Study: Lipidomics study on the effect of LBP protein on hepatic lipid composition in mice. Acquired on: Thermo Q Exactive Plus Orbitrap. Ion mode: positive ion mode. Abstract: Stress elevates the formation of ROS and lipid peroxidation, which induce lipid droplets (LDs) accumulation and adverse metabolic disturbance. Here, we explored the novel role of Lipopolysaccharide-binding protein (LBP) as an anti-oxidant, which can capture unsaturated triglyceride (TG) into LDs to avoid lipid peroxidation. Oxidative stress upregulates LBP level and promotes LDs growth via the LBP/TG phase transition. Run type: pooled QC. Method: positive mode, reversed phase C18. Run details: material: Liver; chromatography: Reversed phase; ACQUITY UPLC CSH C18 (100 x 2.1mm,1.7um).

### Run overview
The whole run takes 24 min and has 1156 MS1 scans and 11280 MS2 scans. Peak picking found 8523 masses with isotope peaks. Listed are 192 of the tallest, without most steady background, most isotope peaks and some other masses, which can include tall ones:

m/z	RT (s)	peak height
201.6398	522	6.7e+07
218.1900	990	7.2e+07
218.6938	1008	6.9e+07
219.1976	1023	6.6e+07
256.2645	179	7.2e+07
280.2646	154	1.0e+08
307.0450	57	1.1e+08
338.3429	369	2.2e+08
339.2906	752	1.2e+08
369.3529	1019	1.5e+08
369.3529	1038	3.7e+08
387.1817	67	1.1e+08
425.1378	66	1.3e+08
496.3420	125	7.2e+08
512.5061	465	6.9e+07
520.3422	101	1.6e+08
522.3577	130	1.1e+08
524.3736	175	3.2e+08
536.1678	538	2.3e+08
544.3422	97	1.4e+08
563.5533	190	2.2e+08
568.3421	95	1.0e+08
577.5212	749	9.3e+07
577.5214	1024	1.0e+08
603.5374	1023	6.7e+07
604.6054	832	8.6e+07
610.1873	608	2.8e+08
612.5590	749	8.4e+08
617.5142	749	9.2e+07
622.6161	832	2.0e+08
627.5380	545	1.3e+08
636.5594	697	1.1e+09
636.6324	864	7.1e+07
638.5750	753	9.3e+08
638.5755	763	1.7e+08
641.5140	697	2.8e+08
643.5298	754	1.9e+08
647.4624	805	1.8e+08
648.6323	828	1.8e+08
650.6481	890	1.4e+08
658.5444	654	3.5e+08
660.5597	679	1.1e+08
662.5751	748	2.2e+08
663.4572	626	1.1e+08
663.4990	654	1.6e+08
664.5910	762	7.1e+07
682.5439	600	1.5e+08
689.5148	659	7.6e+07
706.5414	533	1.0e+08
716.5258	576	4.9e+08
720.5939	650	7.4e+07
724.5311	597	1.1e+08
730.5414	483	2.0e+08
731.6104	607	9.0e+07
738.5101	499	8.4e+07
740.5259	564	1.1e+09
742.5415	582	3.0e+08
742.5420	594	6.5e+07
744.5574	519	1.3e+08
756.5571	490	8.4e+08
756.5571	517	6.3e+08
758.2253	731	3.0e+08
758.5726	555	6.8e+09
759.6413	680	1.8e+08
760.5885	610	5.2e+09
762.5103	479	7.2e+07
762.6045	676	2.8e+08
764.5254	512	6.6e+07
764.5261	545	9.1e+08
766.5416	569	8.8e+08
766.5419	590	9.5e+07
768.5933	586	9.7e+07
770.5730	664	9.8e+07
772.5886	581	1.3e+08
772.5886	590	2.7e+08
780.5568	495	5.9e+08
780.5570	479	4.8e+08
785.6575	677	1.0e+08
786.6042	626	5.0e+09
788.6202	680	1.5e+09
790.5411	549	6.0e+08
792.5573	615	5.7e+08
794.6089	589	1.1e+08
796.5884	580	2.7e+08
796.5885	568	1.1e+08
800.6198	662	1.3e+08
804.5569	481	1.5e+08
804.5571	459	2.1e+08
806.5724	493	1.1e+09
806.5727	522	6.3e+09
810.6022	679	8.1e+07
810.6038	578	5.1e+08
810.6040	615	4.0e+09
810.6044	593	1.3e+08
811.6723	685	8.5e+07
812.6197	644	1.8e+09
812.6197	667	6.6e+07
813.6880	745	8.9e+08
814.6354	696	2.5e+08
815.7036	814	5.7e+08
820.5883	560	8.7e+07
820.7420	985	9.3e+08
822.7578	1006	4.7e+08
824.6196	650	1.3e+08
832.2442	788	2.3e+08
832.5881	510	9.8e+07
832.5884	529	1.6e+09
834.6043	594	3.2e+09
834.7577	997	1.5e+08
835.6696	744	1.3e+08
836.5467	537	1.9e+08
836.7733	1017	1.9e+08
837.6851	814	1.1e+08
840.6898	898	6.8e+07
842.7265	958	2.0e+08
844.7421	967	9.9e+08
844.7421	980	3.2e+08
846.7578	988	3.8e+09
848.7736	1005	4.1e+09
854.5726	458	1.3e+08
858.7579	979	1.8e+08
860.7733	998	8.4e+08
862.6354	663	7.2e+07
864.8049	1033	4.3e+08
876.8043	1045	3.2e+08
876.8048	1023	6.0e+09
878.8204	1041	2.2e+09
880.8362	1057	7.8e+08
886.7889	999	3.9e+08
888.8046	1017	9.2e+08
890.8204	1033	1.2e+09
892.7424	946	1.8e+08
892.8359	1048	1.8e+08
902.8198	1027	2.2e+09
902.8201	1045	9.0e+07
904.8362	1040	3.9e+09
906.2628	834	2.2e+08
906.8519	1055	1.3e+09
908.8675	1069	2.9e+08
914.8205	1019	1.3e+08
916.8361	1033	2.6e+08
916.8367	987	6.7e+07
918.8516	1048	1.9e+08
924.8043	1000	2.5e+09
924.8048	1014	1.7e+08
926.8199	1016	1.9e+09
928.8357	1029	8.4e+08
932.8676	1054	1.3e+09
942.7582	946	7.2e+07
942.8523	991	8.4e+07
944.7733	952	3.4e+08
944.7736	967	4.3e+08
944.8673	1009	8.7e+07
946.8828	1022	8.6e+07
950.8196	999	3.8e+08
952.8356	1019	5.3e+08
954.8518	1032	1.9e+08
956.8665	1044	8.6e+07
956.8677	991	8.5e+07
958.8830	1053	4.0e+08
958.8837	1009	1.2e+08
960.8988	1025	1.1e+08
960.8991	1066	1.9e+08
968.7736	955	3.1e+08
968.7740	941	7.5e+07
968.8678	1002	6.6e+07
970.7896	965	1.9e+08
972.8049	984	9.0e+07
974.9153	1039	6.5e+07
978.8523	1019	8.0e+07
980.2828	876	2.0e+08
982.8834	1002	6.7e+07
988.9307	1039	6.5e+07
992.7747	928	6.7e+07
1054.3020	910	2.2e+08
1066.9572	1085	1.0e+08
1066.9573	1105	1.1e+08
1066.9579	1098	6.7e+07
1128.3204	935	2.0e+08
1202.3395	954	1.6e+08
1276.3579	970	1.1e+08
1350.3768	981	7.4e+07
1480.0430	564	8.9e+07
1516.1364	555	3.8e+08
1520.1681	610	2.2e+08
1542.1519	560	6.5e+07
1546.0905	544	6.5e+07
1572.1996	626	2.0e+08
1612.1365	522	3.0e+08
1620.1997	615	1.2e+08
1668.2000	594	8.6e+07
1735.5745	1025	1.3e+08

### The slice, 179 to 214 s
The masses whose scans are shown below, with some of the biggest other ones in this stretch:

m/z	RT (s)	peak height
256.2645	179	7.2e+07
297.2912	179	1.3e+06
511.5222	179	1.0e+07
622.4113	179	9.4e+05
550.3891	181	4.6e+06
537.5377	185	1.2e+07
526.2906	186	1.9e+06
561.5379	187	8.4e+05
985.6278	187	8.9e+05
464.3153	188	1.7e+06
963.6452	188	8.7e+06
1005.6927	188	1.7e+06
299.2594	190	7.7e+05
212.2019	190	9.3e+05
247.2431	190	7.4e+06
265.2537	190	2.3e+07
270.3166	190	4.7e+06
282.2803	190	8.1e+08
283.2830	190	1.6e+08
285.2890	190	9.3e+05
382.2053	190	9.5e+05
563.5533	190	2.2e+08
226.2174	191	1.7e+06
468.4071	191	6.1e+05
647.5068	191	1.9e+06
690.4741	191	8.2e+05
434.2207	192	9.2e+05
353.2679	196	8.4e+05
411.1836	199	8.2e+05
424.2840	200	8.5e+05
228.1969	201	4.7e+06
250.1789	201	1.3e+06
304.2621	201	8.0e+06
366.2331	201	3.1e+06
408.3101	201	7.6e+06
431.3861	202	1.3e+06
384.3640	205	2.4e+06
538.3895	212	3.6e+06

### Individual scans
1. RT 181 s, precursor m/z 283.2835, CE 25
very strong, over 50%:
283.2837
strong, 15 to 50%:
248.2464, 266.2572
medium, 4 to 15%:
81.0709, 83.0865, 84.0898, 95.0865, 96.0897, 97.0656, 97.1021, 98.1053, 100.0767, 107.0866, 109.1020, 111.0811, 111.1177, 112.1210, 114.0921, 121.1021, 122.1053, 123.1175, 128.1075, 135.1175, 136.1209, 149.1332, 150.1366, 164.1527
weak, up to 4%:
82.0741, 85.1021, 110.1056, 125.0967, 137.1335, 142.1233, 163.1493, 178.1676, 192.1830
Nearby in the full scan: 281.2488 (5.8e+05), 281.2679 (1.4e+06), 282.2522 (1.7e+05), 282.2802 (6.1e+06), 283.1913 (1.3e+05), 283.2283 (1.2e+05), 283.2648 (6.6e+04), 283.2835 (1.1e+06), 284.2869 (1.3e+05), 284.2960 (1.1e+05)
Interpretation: Ion formula C18H36NO+; adduct and structure open. What was isolated is the M+1 isotope of that ion.

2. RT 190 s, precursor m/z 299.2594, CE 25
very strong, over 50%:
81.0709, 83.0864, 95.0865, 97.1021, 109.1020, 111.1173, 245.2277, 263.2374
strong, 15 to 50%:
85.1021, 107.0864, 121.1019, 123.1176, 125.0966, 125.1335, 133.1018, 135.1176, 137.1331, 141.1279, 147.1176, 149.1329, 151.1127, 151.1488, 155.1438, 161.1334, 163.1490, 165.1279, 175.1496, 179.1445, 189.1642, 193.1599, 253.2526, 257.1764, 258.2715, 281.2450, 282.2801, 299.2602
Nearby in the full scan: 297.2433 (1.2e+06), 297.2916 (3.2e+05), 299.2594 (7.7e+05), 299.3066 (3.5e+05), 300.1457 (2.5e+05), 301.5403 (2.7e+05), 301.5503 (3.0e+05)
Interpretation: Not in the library, but it fragments like FA 18:2 offset by +18.0106 = +H2O. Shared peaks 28, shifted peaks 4. That gives C18H35O3+. Reads as water added: a hydrated form, or a less dehydrated ion of the same compound. The formula is firmer than the structure.
Annotated peaks:
299.2602: C18H35O3+ precursor
245.2277: C18H29+
163.1490: C12H19+
161.1334: C12H17+
155.1438: C10H19O+
151.1488: C11H19+
151.1127: C10H15O+
149.1329: C11H17+
147.1176: C11H15+
141.1279: C9H17O+
137.1331: C10H17+
135.1176: C10H15+
133.1018: C10H13+
125.1335: C9H17+
125.0966: C8H13O+
123.1176: C9H15+
111.1173: C8H15+
109.1020: C8H13+
107.0864: C8H11+
97.1021: C7H13+
95.0865: C7H11+
85.1021: C6H13+
83.0864: C6H11+
81.0709: C6H9+

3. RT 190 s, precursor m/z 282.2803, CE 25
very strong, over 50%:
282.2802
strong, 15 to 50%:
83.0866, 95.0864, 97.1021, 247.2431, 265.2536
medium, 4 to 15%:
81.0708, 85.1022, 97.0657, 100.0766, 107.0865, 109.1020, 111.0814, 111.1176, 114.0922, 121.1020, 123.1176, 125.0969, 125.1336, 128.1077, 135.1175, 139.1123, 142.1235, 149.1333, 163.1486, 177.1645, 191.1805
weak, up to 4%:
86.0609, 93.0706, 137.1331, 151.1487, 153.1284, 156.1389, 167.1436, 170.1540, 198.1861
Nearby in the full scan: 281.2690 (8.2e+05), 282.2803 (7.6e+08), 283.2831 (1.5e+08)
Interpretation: Ion formula C18H36NO+; adduct and structure open. Confidence 1.00.
Annotated peaks:
282.2802: C18H36NO+ precursor
247.2431: C18H31+
198.1861: C12H24NO+
167.1436: C11H19O+
156.1389: C9H18NO+
153.1284: C10H17O+
151.1487: C11H19+
149.1333: C11H17+
142.1235: C8H16NO+
139.1123: C9H15O+
137.1331: C10H17+
135.1175: C10H15+
128.1077: C7H14NO+
125.1336: C9H17+
125.0969: C8H13O+
123.1176: C9H15+
114.0922: C6H12NO+
111.1176: C8H15+
111.0814: C7H11O+
109.1020: C8H13+
107.0865: C8H11+
100.0766: C5H10NO+
97.1021: C7H13+
97.0657: C6H9O+
95.0864: C7H11+
93.0706: C7H9+
86.0609: C4H8NO+
85.1022: C6H13+
83.0866: C6H11+
81.0708: C6H9+

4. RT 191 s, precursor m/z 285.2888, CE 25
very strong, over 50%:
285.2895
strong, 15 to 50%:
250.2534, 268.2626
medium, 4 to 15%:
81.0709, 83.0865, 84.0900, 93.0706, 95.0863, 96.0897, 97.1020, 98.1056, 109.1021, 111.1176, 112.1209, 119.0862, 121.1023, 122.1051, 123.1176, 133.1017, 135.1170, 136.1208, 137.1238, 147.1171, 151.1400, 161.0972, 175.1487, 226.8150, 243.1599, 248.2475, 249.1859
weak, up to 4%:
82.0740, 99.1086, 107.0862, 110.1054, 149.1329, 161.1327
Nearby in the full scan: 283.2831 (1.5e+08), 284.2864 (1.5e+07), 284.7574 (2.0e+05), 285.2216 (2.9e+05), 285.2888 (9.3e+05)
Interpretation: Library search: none. No confident formula. Losses from the precursor: NH3 to 268.2626, H2O + NH3 to 250.2534. By mass alone: 111.1176 C8H15+, 83.0865 C6H11+, 81.0709 C6H9+.

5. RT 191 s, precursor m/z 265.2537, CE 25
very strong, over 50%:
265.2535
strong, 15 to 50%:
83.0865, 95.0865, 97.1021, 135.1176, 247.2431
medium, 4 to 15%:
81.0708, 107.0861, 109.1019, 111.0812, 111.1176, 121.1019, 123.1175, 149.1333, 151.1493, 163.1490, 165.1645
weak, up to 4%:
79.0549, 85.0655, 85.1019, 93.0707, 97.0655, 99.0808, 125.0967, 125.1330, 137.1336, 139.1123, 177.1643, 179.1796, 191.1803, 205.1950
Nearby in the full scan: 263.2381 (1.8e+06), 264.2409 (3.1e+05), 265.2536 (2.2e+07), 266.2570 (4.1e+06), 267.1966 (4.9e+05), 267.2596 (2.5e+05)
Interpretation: Ion formula C18H33O+; adduct and structure open. Confidence 1.00. Class: Fatty Acyls.
Annotated peaks:
265.2535: C18H33O+ precursor
247.2431: C18H31+
191.1803: C14H23+
177.1643: C13H21+
165.1645: C12H21+
163.1490: C12H19+
151.1493: C11H19+
149.1333: C11H17+
139.1123: C9H15O+
137.1336: C10H17+
135.1176: C10H15+
125.1330: C9H17+
125.0967: C8H13O+
123.1175: C9H15+
111.1176: C8H15+
111.0812: C7H11O+
109.1019: C8H13+
107.0861: C8H11+
99.0808: C6H11O+
97.1021: C7H13+
97.0655: C6H9O+
95.0865: C7H11+
93.0707: C7H9+
85.1019: C6H13+
85.0655: C5H9O+
83.0865: C6H11+
81.0708: C6H9+
79.0549: C6H7+

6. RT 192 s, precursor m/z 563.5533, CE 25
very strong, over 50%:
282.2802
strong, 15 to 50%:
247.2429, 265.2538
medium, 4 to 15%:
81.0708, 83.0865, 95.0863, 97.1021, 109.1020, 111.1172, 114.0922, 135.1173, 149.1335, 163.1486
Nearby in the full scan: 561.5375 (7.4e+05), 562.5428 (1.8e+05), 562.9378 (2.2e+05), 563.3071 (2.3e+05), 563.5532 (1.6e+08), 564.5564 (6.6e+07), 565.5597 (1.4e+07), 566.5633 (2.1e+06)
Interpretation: Ion formula C36H71N2O2+; adduct and structure open.

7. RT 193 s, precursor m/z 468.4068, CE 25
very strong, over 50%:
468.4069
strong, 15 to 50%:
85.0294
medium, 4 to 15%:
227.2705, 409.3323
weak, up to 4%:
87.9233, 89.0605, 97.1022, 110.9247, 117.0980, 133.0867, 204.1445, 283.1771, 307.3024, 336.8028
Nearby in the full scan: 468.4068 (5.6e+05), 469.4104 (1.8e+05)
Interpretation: Tentative composition C28H54NO4+. Confidence 0.77. Class: Fatty Acyls.
Annotated peaks:
468.4069: C28H54NO4+ precursor
307.3024: C21H39O+
97.1022: C7H13+
85.0294: C4H5O2+

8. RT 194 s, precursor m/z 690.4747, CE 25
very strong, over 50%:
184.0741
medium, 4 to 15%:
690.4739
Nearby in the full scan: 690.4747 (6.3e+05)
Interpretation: Tentatively the lipid PS 30:0 (C36H70NO10P, [M+H-H2O]+). Confidence 0.54.
Annotated peaks:
690.4739: C36H69NO9P+ precursor
184.0741: C5H15NO4P+

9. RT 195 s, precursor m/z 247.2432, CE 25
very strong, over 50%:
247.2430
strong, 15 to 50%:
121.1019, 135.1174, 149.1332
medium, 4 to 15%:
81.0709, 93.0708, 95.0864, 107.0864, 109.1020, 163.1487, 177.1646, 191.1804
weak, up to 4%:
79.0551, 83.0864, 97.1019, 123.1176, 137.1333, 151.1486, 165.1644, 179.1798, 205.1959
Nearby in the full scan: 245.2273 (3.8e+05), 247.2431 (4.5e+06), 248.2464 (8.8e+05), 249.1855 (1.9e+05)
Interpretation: Elutes with scan 3, which has this ion among its fragments, so it may be a piece broken off in the ion source. Without that clue: Ion formula C18H31+; adduct and structure open. Confidence 1.00.
Annotated peaks:
247.2430: C18H31+ precursor
205.1959: C15H25+
191.1804: C14H23+
177.1646: C13H21+
165.1644: C12H21+
163.1487: C12H19+
151.1486: C11H19+
149.1332: C11H17+
137.1333: C10H17+
135.1174: C10H15+
123.1176: C9H15+
109.1020: C8H13+
107.0864: C8H11+
97.1019: C7H13+
95.0864: C7H11+
93.0708: C7H9+
83.0864: C6H11+
81.0709: C6H9+
79.0551: C6H7+

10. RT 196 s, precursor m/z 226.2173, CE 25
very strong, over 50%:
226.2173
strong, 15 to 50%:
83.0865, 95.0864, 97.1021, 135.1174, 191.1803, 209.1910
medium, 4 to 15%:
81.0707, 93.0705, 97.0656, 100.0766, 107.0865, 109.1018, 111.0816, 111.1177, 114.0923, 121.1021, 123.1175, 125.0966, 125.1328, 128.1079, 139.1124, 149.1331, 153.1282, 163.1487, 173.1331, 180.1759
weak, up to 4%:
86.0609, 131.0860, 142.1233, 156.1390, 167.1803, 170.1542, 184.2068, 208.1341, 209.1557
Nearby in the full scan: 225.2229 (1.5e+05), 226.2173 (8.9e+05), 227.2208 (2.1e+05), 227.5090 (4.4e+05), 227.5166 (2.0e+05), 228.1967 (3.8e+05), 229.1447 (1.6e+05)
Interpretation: Ion formula C14H28NO+; adduct and structure open. Confidence 0.92. Class: Fatty Acyls.
Annotated peaks:
226.2173: C14H28NO+ precursor
209.1910: C14H25O+
191.1803: C14H23+
184.2068: C12H26N+
180.1759: C12H22N+
167.1803: C12H23+
163.1487: C12H19+
156.1390: C9H18NO+
153.1282: C10H17O+
149.1331: C11H17+
142.1233: C8H16NO+
139.1124: C9H15O+
128.1079: C7H14NO+
125.1328: C9H17+
125.0966: C8H13O+
123.1175: C9H15+
114.0923: C6H12NO+
111.1177: C8H15+
111.0816: C7H11O+
109.1018: C8H13+
107.0865: C8H11+
100.0766: C5H10NO+
97.1021: C7H13+
97.0656: C6H9O+
95.0864: C7H11+
93.0705: C7H9+
86.0609: C4H8NO+
83.0865: C6H11+
81.0707: C6H9+

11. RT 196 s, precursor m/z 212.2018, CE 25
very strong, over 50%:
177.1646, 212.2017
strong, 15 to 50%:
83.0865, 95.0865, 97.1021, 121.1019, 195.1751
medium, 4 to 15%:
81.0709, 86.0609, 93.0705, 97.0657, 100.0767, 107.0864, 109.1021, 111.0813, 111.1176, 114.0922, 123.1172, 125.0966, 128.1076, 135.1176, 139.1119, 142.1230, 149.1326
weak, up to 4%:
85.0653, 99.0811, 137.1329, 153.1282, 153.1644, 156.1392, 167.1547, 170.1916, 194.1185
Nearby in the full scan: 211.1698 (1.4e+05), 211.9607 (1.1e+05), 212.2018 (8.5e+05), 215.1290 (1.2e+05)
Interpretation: Ion formula C13H26NO+; adduct and structure open. Confidence 0.99.
Annotated peaks:
212.2017: C13H26NO+ precursor
195.1751: C13H23O+
177.1646: C13H21+
170.1916: C11H24N+
156.1392: C9H18NO+
153.1644: C11H21+
153.1282: C10H17O+
142.1230: C8H16NO+
137.1329: C10H17+
135.1176: C10H15+
128.1076: C7H14NO+
125.0966: C8H13O+
123.1172: C9H15+
114.0922: C6H12NO+
111.1176: C8H15+
111.0813: C7H11O+
109.1021: C8H13+
107.0864: C8H11+
100.0767: C5H10NO+
99.0811: C6H11O+
97.1021: C7H13+
97.0657: C6H9O+
95.0865: C7H11+
93.0705: C7H9+
86.0609: C4H8NO+
85.0653: C5H9O+
83.0865: C6H11+
81.0709: C6H9+

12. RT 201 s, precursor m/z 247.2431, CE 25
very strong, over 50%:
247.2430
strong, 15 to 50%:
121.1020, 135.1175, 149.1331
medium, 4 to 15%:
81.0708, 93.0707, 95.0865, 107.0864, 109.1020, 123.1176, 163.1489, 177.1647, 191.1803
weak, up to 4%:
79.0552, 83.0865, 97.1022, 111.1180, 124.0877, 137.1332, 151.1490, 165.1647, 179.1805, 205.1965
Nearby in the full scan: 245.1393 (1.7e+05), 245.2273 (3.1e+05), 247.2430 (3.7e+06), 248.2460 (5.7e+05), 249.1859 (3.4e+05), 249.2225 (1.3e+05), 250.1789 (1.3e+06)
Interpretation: Elutes with scan 3, which has this ion among its fragments, so it may be a piece formed before the scan. From this scan alone: Ion formula C18H31+; adduct and structure open. Confidence 1.00.
Annotated peaks:
247.2430: C18H31+ precursor
205.1965: C15H25+
191.1803: C14H23+
179.1805: C13H23+
177.1647: C13H21+
165.1647: C12H21+
163.1489: C12H19+
151.1490: C11H19+
149.1331: C11H17+
137.1332: C10H17+
135.1175: C10H15+
123.1176: C9H15+
111.1180: C8H15+
109.1020: C8H13+
107.0864: C8H11+
97.1022: C7H13+
95.0865: C7H11+
93.0707: C7H9+
83.0865: C6H11+
81.0708: C6H9+
79.0552: C6H7+

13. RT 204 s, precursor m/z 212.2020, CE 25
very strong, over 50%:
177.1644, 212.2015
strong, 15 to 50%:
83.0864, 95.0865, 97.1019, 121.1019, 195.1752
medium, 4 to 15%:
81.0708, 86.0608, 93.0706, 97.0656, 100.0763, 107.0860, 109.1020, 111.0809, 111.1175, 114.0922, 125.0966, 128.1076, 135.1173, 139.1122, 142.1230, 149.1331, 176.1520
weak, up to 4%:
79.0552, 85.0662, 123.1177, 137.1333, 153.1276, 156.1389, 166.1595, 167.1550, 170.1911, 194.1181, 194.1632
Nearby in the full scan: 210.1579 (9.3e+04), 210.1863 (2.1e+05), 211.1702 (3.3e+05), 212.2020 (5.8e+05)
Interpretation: Ion formula C13H26NO+; adduct and structure open. Confidence 0.99.
Annotated peaks:
212.2015: C13H26NO+ precursor
195.1752: C13H23O+
177.1644: C13H21+
170.1911: C11H24N+
166.1595: C11H20N+
156.1389: C9H18NO+
149.1331: C11H17+
142.1230: C8H16NO+
139.1122: C9H15O+
137.1333: C10H17+
135.1173: C10H15+
128.1076: C7H14NO+
125.0966: C8H13O+
123.1177: C9H15+
114.0922: C6H12NO+
111.1175: C8H15+
111.0809: C7H11O+
109.1020: C8H13+
107.0860: C8H11+
100.0763: C5H10NO+
97.1019: C7H13+
97.0656: C6H9O+
95.0865: C7H11+
93.0706: C7H9+
86.0608: C4H8NO+
85.0662: C5H9O+
83.0864: C6H11+
81.0708: C6H9+
79.0552: C6H7+

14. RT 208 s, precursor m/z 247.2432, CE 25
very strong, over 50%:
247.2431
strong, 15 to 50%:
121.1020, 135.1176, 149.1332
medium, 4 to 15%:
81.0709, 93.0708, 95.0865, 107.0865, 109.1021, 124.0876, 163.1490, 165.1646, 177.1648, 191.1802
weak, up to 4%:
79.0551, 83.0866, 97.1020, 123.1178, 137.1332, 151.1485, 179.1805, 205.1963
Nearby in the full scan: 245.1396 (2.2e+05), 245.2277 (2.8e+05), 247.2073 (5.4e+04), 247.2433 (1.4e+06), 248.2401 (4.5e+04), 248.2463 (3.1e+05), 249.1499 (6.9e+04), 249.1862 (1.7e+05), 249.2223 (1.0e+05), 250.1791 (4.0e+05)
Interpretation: This mass peaks at the same time as that of scan 3, which has this ion among its fragments, so it may be a piece formed before the scan. Going by this scan only: Ion formula C18H31+; adduct and structure open. Confidence 1.00.
Annotated peaks:
247.2431: C18H31+ precursor
205.1963: C15H25+
191.1802: C14H23+
179.1805: C13H23+
177.1648: C13H21+
165.1646: C12H21+
163.1490: C12H19+
151.1485: C11H19+
149.1332: C11H17+
137.1332: C10H17+
135.1176: C10H15+
123.1178: C9H15+
109.1021: C8H13+
107.0865: C8H11+
97.1020: C7H13+
95.0865: C7H11+
93.0708: C7H9+
83.0866: C6H11+
81.0709: C6H9+
79.0551: C6H7+

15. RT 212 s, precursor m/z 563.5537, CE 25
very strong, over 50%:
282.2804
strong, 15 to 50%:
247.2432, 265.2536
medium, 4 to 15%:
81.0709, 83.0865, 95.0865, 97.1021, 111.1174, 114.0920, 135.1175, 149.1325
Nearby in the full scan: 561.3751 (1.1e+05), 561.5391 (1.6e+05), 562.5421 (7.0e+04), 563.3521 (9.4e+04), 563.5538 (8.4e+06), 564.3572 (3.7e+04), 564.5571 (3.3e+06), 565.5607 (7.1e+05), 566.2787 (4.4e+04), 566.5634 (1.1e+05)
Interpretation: Ion formula C36H71N2O2+; adduct and structure open. Confidence 1.00.
Annotated peaks:
282.2804: C18H36NO+
247.2432: C18H31+
135.1175: C10H15+
114.0920: C6H12NO+
111.1174: C8H15+
97.1021: C7H13+
95.0865: C7H11+
83.0865: C6H11+
81.0709: C6H9+

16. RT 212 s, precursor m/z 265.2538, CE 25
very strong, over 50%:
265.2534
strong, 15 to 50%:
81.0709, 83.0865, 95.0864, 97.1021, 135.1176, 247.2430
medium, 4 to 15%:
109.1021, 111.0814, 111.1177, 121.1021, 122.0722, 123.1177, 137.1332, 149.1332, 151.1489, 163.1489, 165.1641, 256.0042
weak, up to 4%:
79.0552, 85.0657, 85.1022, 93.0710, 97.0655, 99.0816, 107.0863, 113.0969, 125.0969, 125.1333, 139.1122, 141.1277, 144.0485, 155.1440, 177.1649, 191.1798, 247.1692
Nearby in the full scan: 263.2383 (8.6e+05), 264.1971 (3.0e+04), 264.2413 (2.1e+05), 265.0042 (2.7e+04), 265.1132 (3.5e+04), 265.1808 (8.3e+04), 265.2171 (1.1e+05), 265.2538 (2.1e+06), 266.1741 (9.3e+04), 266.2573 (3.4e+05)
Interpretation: This mass peaks at the same time as that of scan 6, which has this ion among its fragments, so it may be a piece broken off in the ion source. Going by this scan only: Ion formula C18H33O+; adduct and structure open. Confidence 1.00. Class: Fatty Acyls.
Annotated peaks:
265.2534: C18H33O+ precursor
247.2430: C18H31+
177.1649: C13H21+
163.1489: C12H19+
155.1440: C10H19O+
151.1489: C11H19+
149.1332: C11H17+
141.1277: C9H17O+
139.1122: C9H15O+
137.1332: C10H17+
135.1176: C10H15+
125.1333: C9H17+
125.0969: C8H13O+
123.1177: C9H15+
113.0969: C7H13O+
111.1177: C8H15+
111.0814: C7H11O+
109.1021: C8H13+
107.0863: C8H11+
99.0816: C6H11O+
97.1021: C7H13+
97.0655: C6H9O+
95.0864: C7H11+
93.0710: C7H9+
85.1022: C6H13+
85.0657: C5H9O+
83.0865: C6H11+
81.0709: C6H9+
79.0552: C6H7+

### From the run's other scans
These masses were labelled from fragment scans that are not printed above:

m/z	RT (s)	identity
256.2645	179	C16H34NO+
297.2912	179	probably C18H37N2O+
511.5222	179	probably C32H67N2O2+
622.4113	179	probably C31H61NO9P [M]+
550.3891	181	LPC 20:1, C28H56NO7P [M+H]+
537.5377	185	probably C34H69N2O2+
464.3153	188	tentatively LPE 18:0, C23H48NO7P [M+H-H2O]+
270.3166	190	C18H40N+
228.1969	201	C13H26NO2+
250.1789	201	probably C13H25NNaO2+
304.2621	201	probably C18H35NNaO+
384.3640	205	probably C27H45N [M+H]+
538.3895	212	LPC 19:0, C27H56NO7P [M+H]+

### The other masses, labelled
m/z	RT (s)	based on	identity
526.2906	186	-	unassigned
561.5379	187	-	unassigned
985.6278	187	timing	probably [2M+Na]+ of the molecule that gives 464.3153 (tentatively LPE 18:0)
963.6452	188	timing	probably [2M+H]+ of the molecule that gives 464.3153 (tentatively LPE 18:0)
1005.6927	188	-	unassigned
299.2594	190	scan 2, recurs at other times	C18H35O3+ (perhaps background, or a peak's tail)
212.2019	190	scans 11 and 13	C13H26NO+
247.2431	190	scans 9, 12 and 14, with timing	C18H31+, probably an in-source fragment of the molecule that gives 282.2803 (C18H36NO+)
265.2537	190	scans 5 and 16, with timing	C18H33O+, probably an in-source fragment of the molecule that gives 563.5533 (C36H71N2O2+)
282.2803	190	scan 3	C18H36NO+
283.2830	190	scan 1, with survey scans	probably an isotope peak of 282.2803
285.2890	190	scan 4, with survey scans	probably an isotope peak of 282.2803
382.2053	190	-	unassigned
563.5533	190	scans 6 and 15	probably C36H71N2O2+
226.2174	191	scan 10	C14H28NO+
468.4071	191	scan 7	tentatively C28H54NO4+
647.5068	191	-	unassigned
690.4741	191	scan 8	tentatively PS 30:0, C36H70NO10P [M+H-H2O]+
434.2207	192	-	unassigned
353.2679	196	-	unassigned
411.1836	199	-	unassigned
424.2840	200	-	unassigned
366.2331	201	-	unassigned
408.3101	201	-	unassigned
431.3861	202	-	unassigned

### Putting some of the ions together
- At 188 s, 3 masses probably come from one molecule, tentatively LPE 18:0 (C23H48NO7P): 464.3153 [M+H-H2O]+, 963.6452 [2M+H]+ and 985.6278 [2M+Na]+.